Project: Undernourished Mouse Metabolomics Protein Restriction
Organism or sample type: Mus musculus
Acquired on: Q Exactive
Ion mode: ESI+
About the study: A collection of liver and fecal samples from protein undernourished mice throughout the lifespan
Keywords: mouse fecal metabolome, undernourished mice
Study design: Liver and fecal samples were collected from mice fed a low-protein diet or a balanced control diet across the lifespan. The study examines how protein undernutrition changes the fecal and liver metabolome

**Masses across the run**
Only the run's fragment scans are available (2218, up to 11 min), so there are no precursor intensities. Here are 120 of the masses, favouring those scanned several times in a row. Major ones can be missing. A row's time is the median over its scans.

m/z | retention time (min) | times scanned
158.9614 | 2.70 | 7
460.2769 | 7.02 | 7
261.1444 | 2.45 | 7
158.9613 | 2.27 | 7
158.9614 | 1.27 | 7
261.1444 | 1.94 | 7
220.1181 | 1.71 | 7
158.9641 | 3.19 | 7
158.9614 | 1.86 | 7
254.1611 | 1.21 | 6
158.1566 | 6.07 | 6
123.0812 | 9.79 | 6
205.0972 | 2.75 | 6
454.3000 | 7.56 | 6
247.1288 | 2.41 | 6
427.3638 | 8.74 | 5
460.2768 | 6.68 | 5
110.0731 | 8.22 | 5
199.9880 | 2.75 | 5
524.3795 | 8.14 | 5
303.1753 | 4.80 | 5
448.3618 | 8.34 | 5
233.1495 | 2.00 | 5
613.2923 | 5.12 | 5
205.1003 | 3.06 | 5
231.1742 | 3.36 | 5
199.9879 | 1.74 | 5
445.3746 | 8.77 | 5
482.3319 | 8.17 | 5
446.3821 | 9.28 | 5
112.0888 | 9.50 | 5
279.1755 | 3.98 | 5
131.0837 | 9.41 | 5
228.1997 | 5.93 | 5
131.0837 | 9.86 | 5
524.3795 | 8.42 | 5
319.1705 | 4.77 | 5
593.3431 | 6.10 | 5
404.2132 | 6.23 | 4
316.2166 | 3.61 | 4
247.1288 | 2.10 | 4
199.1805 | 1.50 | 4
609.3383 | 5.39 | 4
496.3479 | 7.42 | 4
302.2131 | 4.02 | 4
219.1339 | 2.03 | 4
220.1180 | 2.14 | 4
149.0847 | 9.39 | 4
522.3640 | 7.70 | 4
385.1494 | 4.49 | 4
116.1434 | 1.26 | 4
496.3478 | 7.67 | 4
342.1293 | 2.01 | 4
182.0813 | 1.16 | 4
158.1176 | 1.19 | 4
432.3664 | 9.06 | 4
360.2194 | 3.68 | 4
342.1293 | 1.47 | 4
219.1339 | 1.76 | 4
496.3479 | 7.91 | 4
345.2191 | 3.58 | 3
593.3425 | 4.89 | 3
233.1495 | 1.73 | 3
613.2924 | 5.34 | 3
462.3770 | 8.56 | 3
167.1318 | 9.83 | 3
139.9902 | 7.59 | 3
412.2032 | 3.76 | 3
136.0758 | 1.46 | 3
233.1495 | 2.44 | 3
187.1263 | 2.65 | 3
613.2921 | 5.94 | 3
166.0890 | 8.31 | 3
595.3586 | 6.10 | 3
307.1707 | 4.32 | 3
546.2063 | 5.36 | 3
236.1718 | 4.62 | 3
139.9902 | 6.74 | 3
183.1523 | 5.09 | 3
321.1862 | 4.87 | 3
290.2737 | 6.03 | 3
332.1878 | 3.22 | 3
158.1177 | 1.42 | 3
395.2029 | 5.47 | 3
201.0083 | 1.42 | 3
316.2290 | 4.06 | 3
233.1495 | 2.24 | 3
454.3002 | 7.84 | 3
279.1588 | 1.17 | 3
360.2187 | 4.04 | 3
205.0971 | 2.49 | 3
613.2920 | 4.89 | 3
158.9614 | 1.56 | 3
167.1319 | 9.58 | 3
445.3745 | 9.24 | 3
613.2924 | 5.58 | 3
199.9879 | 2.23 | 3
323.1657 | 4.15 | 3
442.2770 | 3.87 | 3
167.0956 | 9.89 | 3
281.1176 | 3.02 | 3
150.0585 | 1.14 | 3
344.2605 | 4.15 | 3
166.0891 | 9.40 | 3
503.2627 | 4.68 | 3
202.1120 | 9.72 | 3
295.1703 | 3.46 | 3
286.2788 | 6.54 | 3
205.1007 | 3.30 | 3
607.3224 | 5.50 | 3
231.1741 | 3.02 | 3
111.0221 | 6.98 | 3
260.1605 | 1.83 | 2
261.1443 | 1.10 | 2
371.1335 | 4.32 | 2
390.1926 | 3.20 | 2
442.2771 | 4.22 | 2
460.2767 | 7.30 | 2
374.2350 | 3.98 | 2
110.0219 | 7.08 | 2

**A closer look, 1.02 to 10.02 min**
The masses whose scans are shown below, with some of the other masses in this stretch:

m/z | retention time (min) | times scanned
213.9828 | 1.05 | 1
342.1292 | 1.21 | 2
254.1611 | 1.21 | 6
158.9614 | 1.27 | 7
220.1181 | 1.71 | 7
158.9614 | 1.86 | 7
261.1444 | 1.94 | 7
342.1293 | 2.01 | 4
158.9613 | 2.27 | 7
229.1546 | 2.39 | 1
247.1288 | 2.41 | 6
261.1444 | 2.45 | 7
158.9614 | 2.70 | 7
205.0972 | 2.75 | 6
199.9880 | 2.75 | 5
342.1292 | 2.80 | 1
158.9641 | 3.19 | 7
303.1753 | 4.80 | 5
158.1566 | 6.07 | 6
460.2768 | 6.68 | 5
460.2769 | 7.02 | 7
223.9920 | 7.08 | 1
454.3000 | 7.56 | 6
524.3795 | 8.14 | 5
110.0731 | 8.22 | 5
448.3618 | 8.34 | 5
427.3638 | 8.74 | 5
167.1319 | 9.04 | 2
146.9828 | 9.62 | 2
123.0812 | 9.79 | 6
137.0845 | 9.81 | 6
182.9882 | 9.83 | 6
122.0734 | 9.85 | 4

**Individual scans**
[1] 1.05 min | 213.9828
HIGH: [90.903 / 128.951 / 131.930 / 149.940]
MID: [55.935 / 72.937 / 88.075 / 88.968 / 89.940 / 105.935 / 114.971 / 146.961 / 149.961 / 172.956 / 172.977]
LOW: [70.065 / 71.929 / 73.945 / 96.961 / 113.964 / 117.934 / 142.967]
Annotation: Likely inorganic or metal-containing ion. Confidence 0.80.

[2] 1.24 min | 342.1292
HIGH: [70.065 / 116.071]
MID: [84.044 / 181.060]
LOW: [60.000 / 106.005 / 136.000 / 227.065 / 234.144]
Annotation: C14H20N3O7+; most likely C14H19N3O7 as [M+H]+. No structure assigned. Confidence 0.90.
Chance of each structure: 21% O=C(O)CC(NC(=O)C1CCC(=O)N1)C(=O)N1CCCC1C(=O)O as [M+H]+ (in silico); 3% Glu-Asp-Pro, NC(CCC(=O)O)C(=O)NC(CC(=O)O)C(=O)N1CCCC1C(=O)O as [M+H-H2O]+; 76% something else
Annotated peaks: m/z 70.065 C4H8N+; m/z 84.044 C4H6NO+; m/z 116.071 C5H10NO2+; m/z 181.060 C8H9N2O3+; m/z 227.065 C9H11N2O5+

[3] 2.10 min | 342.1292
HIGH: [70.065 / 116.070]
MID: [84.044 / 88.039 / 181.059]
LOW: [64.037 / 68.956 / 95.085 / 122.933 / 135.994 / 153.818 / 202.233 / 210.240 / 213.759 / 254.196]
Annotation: C14H20N3O7+; most likely C14H19N3O7 as [M+H]+. No structure assigned. Confidence 0.89.
Chance of each structure: 21% O=C(O)CC(NC(=O)C1CCC(=O)N1)C(=O)N1CCCC1C(=O)O as [M+H]+ (in silico); 3% Glu-Asp-Pro, NC(CCC(=O)O)C(=O)NC(CC(=O)O)C(=O)N1CCCC1C(=O)O as [M+H-H2O]+; 76% something else
Annotated peaks: m/z 70.065 C4H8N+; m/z 84.044 C4H6NO+; m/z 88.039 C3H6NO2+; m/z 116.070 C5H10NO2+

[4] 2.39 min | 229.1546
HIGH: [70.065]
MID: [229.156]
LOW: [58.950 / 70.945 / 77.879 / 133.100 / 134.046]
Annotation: C11H21N2O3+; most likely C11H20N2O3 as [M+H]+. No structure assigned. Confidence 0.88.
Annotated peaks: m/z 70.065 C4H8N+; m/z 229.156 C11H21N2O3+ (precursor)

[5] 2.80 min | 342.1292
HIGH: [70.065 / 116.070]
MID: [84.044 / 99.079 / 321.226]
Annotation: Formula candidates: C14H20N3O7+ 0.68. Top candidate: [M+H]+ of C14H19N3O7. Assuming C14H20N3O7+: fragment formulas: 116.070 C5H10NO2+, 84.044 C4H6NO+, 70.065 C4H8N+.

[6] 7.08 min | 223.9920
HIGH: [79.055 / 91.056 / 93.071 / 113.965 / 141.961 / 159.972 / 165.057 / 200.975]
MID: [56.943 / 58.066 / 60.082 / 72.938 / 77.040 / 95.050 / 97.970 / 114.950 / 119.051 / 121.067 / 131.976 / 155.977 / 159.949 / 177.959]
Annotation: Likely inorganic or metal-containing ion. Confidence 0.80.

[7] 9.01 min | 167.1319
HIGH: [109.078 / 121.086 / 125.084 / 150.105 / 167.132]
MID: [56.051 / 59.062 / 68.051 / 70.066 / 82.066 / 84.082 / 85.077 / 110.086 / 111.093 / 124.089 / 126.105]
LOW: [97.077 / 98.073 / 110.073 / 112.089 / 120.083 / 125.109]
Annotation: Losses from the precursor: NH3 to 150.105, C3H6 to 125.084.

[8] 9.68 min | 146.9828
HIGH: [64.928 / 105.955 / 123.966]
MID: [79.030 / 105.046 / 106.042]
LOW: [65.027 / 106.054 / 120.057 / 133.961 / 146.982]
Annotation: Likely inorganic or metal-containing ion. Confidence 0.80.

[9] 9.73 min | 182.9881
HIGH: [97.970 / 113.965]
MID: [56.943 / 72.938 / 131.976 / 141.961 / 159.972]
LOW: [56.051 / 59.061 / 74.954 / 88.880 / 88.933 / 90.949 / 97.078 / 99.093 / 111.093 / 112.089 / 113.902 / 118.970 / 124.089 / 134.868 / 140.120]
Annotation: Likely inorganic or metal-containing ion. Confidence 0.80.

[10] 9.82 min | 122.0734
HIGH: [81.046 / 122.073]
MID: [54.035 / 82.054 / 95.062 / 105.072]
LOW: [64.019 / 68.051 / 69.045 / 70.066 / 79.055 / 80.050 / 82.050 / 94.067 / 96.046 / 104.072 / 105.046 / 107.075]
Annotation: Losses from the precursor: NH3 to 105.046, HCN to 95.062.

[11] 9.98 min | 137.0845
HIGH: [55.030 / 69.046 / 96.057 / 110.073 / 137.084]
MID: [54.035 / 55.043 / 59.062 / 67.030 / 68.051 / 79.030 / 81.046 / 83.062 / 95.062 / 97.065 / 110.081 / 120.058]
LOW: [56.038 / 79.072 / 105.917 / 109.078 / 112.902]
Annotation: Losses from the precursor: HCN to 110.073. By mass alone: 97.065 C6H9O+.

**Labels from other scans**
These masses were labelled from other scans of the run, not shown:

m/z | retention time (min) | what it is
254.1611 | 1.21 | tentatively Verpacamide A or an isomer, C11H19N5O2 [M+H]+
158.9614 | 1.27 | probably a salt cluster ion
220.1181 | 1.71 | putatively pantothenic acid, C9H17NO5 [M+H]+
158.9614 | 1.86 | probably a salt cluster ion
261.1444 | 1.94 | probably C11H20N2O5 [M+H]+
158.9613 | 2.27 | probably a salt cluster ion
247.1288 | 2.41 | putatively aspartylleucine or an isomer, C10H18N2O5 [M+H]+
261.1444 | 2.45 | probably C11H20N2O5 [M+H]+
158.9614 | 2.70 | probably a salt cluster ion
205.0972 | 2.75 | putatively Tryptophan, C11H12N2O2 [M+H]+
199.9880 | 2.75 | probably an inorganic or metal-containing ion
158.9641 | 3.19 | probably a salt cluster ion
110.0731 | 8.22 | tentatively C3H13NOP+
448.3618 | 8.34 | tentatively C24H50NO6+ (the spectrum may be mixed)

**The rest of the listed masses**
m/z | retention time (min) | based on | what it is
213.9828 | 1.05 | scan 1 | probably an inorganic or metal-containing ion
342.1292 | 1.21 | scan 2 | probably C14H19N3O7 [M+H]+
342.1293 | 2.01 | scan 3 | probably C14H19N3O7 [M+H]+
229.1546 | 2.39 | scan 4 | probably C11H20N2O3 [M+H]+
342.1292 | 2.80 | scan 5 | unknown
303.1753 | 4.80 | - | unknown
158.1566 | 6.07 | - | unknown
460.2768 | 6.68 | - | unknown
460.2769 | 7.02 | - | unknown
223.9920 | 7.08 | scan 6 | probably an inorganic or metal-containing ion
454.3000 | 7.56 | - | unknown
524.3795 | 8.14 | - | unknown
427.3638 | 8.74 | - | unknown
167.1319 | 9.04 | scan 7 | unknown
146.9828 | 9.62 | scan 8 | probably an inorganic or metal-containing ion
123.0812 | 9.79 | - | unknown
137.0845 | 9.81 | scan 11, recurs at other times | unknown (perhaps background, or a peak's tail)
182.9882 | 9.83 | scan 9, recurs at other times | probably an inorganic or metal-containing ion (perhaps background, or a peak's tail)
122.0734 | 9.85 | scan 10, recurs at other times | unknown (perhaps background, or a peak's tail)